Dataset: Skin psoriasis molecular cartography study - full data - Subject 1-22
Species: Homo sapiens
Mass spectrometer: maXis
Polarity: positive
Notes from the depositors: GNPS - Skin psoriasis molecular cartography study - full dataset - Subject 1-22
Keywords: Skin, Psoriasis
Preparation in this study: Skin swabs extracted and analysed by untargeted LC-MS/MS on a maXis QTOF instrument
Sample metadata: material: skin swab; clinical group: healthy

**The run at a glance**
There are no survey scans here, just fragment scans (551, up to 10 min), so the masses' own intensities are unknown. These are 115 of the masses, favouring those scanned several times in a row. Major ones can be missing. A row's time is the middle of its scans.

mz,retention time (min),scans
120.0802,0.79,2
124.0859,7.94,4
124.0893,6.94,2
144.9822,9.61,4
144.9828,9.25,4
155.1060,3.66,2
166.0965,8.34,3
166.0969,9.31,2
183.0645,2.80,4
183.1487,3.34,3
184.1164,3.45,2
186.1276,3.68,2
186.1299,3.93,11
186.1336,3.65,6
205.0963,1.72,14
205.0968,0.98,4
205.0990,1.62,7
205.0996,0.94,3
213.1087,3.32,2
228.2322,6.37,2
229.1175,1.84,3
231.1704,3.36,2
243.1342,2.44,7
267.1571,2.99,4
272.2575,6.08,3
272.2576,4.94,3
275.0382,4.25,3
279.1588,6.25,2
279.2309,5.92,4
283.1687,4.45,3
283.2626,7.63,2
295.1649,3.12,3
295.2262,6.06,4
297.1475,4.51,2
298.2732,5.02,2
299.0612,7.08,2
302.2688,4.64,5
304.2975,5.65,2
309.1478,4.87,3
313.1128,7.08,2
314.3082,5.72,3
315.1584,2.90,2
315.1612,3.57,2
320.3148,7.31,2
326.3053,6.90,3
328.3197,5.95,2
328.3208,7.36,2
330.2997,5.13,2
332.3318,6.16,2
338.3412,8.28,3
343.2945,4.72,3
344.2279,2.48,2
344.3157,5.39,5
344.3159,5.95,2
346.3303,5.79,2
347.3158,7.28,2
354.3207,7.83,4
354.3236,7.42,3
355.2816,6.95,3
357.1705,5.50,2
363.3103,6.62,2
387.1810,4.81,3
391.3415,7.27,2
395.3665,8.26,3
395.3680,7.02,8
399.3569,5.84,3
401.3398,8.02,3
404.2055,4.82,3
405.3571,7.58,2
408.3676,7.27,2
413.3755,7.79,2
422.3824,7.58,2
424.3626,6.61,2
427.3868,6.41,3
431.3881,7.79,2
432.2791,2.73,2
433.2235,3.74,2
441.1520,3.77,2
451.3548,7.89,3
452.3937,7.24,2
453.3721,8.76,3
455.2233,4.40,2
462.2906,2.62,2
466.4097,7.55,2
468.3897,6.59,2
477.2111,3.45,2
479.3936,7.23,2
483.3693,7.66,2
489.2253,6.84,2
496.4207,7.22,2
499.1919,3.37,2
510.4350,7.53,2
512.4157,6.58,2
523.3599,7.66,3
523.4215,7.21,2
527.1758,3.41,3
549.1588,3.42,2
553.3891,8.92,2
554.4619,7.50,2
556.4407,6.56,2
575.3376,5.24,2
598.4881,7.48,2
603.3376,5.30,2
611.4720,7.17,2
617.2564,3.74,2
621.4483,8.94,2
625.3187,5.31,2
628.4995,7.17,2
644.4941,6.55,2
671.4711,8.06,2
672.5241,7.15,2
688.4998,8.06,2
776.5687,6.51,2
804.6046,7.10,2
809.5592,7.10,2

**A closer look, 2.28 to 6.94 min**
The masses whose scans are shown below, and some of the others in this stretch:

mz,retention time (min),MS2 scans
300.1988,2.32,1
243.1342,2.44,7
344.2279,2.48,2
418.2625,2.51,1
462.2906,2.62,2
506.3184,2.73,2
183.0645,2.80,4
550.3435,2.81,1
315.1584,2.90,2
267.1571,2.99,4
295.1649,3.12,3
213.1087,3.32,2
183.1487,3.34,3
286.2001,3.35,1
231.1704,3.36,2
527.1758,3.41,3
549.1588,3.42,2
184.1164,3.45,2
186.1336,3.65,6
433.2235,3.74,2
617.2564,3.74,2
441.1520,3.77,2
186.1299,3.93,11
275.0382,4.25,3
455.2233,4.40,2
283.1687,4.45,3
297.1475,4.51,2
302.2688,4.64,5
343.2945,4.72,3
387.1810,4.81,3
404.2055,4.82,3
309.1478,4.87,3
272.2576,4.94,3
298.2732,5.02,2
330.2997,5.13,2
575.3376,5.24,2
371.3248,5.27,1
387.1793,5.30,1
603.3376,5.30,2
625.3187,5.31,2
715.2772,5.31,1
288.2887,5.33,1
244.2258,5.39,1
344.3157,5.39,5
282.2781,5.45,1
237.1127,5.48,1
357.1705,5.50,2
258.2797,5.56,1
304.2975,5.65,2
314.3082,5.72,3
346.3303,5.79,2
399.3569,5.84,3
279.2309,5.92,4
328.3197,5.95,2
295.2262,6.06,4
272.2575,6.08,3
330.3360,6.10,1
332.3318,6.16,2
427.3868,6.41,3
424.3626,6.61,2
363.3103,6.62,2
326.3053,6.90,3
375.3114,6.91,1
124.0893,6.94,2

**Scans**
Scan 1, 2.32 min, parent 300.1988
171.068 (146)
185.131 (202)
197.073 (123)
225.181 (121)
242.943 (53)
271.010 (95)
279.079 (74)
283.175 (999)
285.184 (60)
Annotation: [M+NH4]+ of C12H26O7; best candidate, uncertain: Hexaethylene glycol, OCCOCCOCCOCCOCCOCCO. A better scan would help confirm this.
Assigned peaks: 283.175 C12H27O7+
Ranked candidates for C12H26O7 [M+NH4]+: 0.53 Hexaethylene glycol, OCCOCCOCCOCCOCCOCCO; 0.47 other

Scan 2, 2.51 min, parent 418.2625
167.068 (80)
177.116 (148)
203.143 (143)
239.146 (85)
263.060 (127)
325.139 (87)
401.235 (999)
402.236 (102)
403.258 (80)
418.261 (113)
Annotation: C17H40NO10+; most likely C17H36O10 as [M+NH4]+. No structure assigned. Class: Glycerolipids. A better scan would help confirm this.
Assigned peaks: 418.261 precursor; 402.236 C16H36NO10+; 401.235 C17H37O10+; 203.143 C14H19O+; 177.116 C11H15NO+•

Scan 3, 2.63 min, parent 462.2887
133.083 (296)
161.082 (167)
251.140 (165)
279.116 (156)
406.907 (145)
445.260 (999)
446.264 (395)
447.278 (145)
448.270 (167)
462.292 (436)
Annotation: Tentative composition C19H44NO11+. A better scan would help confirm this.

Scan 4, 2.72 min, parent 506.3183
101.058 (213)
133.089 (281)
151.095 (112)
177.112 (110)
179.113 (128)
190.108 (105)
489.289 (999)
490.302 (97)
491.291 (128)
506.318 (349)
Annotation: Ion formula C21H48NO12+; adduct and structure open. Class: Glycerolipids. A better scan would help confirm this.
Assigned peaks: 506.318 precursor; 489.289 C21H45O12+; 190.108 C8H16NO4+; 177.112 C8H17O4+

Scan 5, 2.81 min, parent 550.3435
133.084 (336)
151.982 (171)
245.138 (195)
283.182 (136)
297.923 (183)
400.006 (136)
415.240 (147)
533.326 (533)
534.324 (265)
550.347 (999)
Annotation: Ion formula C23H52NO13+; adduct and structure open. A better scan would help confirm this.

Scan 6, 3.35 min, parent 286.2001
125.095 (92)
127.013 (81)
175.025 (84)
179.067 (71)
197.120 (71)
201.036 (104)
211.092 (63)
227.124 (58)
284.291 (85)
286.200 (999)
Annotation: Tentative composition C15H28NO4+. A better scan would help confirm this.

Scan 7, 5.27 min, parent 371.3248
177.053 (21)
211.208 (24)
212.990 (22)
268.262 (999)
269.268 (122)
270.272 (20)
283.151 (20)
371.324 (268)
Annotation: Tentative composition C21H43N2O3+. A better scan would help confirm this.
Assigned peaks: 371.324 precursor; 268.262 C17H34NO+

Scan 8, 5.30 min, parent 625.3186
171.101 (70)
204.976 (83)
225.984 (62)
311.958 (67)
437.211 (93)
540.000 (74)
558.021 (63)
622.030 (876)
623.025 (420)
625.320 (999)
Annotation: Tentative composition C30H50NaO12+. A better scan would help confirm this. Some main peaks are unassigned, so the spectrum may be mixed.

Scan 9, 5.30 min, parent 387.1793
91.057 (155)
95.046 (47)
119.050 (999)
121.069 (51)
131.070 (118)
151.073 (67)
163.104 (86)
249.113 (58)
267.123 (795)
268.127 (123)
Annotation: Tentative composition C22H27O6+. A better scan would help confirm this.
Assigned peaks: 267.123 C14H19O5+; 249.113 C14H17O4+; 131.070 C6H11O3+; 119.050 C8H7O+
Ranked candidates for C22H26O6 [M+H]+: 0.28 Cc1ccc(C2OCC(C(O)C(O)C3COC(c4ccc(C)cc4)O3)O2)cc1; 0.72 other

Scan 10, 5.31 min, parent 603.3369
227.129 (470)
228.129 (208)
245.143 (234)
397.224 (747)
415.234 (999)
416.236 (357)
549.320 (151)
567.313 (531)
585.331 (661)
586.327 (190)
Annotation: Tentative composition C30H51O12+.
Assigned peaks: 585.331 C30H49O11+; 567.313 C30H47O10+; 415.234 C21H35O8+; 397.224 C21H33O7+; 227.129 C12H19O4+

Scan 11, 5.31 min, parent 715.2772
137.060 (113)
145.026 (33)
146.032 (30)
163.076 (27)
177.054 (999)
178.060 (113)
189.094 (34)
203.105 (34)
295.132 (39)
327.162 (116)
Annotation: [M+H]+ of C40H42O12, probably COc1cc(C=CC(=O)OCC(Cc2ccc(O)c(OC)c2)C(COC(=O)C=Cc2ccc(O)c(OC)c2)Cc2ccc(O)c(OC)c2)ccc1O. Class: Dibenzylbutane lignans.
Assigned peaks: 177.054 C10H9O3+ feruloyl acylium; 137.060 C8H9O2+ (piece *Cc1ccc(O)c(OC)c1)
Ranked candidates for C40H42O12 [M+H]+: 0.71 COc1cc(C=CC(=O)OCC(Cc2ccc(O)c(OC)c2)C(COC(=O)C=Cc2ccc(O)c(OC)c2)Cc2ccc(O)c(OC)c2)ccc1O; 0.04 COc1ccc(C=CC(=O)OCC(Cc2ccc(O)c(OC)c2)C(COC(=O)C=Cc2ccc(O)c(OC)c2)Cc2ccc(O)c(OC)c2)cc1O; 0.25 other

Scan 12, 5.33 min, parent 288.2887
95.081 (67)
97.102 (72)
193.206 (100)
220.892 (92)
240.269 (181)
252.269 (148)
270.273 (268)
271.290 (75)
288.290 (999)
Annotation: C17H38NO2+; most likely C17H37NO2 as [M+H]+. No structure assigned.

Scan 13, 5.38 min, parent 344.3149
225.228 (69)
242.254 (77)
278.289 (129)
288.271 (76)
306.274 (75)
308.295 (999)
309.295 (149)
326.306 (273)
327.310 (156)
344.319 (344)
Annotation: C20H42NO3+; most likely C20H41NO3 as [M+H]+. No structure assigned. A better scan would help confirm this.
Assigned peaks: 344.319 precursor; 326.306 C20H40NO2+; 308.295 C20H38NO+

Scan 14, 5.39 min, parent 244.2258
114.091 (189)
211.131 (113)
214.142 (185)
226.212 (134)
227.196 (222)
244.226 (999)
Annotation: C14H30NO2+; most likely C14H29NO2 as [M+H]+. No structure assigned.

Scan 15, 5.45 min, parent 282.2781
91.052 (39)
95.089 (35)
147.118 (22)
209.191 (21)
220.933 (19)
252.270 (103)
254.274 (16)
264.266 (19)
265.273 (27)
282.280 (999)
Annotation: Ion formula C18H36NO+; adduct and structure open.

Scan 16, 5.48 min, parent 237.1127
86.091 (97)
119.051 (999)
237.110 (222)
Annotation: Tentative composition C13H17O4+. A better scan would help confirm this. Some main peaks are unassigned, so the spectrum may be mixed.

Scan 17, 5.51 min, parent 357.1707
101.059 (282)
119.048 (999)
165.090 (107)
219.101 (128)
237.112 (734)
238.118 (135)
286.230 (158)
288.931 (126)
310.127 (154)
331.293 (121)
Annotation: Tentative composition C21H25O5+. A better scan would help confirm this.
Assigned peaks: 238.118 C13H18O4+•; 237.112 C13H17O4+; 219.101 C13H15O3+; 165.090 C10H13O2+; 119.048 C8H7O+; 101.059 C5H9O2+

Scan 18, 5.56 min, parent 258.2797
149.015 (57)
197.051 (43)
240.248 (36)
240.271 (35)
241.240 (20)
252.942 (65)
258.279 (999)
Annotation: Tentative composition C16H36NO+. A better scan would help confirm this.

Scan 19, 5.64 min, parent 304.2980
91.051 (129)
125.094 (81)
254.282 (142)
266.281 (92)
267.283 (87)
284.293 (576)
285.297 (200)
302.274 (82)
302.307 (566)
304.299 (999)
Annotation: Ion formula C21H38N+; adduct and structure open. A better scan would help confirm this.

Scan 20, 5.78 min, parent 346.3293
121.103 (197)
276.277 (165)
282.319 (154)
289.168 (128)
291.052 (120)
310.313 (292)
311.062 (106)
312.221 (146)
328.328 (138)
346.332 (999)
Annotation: Tentative composition C20H44NO3+. A better scan would help confirm this.

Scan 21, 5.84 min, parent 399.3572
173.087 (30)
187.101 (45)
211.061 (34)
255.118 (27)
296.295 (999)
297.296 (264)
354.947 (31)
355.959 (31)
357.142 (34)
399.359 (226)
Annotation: [M+H]+ of C23H46N2O3; probably pendecamaine, CCCCCCCCCCCCCCCC(=O)NCCC[N+](C)(C)CC(=O)[O-] or a near isomer. A better scan would help confirm this.
Assigned peaks: 399.359 precursor; 296.295 C19H38NO+

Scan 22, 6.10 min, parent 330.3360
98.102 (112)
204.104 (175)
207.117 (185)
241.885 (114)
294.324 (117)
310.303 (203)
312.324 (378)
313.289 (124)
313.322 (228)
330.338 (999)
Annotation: Tentative composition C20H44NO2+.

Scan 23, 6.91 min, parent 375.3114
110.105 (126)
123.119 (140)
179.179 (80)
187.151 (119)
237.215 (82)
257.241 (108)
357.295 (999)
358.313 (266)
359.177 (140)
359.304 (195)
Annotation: Tentative composition C21H43O5+. A better scan would help confirm this. Some main peaks are unassigned, so the spectrum may be mixed.

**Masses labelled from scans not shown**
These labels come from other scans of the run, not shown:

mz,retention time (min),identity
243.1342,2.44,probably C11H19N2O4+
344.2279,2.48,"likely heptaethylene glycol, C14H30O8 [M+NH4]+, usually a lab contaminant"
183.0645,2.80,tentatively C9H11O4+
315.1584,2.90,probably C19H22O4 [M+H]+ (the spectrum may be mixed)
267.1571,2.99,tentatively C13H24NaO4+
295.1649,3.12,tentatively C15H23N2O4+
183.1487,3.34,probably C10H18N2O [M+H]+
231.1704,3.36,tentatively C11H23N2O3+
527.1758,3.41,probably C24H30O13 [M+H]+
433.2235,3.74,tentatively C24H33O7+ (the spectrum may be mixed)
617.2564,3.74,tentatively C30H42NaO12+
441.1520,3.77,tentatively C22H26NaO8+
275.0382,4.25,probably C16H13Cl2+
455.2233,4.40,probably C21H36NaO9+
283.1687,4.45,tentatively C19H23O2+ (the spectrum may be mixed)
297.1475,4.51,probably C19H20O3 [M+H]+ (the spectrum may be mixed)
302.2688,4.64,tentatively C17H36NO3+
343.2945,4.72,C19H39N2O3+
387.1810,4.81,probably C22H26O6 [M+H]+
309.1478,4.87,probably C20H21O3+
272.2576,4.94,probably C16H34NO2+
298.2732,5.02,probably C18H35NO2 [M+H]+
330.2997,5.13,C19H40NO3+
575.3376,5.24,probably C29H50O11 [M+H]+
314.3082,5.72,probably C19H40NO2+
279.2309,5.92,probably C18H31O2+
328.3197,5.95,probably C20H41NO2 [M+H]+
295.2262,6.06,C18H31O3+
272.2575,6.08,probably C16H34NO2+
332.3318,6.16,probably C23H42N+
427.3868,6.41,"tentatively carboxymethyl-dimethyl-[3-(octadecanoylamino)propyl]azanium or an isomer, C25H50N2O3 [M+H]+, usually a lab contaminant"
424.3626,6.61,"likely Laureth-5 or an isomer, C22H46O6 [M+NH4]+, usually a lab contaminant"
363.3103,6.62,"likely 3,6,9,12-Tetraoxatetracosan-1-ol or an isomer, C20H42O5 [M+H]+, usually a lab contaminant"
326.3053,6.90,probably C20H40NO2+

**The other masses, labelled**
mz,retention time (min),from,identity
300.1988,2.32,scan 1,"tentatively Hexaethylene glycol, C12H26O7 [M+NH4]+, usually a lab contaminant"
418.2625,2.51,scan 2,probably C17H36O10 [M+NH4]+
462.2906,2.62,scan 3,tentatively C19H44NO11+
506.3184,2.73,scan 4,probably C21H48NO12+
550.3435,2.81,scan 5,probably C23H52NO13+
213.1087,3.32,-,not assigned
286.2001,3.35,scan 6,tentatively C15H28NO4+
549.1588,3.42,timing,probably [M+Na]+ of the molecule that gives 527.1758 (C24H30O13)
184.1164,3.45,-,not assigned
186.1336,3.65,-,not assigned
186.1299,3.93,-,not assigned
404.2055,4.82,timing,probably [M+NH4]+ of the molecule that gives 387.1810 (C22H26O6)
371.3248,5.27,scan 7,tentatively C21H43N2O3+
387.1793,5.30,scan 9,tentatively C22H27O6+
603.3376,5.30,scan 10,tentatively C30H51O12+
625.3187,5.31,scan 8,tentatively C30H50NaO12+ (the spectrum may be mixed)
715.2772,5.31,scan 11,"likely COc1cc(C=CC(=O)OCC(Cc2ccc(O)c(OC)c2)C(COC(=O)C=Cc2ccc(O)c(OC)c2)Cc2ccc(O)c(OC)c2)ccc1O, C40H42O12 [M+H]+"
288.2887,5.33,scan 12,probably C17H37NO2 [M+H]+
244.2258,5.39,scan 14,probably C14H29NO2 [M+H]+
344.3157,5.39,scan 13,probably C20H41NO3 [M+H]+
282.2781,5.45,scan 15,probably C18H36NO+
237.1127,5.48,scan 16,tentatively C13H17O4+ (the spectrum may be mixed)
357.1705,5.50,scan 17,tentatively C21H25O5+
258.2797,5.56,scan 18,tentatively C16H36NO+
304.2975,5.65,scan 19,probably C21H38N+
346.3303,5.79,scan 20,tentatively C20H44NO3+
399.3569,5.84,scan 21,"likely pendecamaine or an isomer, C23H46N2O3 [M+H]+, usually a lab contaminant"
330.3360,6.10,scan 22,tentatively C20H44NO2+
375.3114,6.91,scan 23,tentatively C21H43O5+ (the spectrum may be mixed)
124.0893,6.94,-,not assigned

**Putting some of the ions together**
- At 3.41 min, 2 masses probably come from one molecule, C24H30O13: 527.1758 [M+H]+ and 549.1588 [M+Na]+.
- At 4.81 min, 2 masses probably come from one molecule, C22H26O6: 387.1810 [M+H]+ and 404.2055 [M+NH4]+.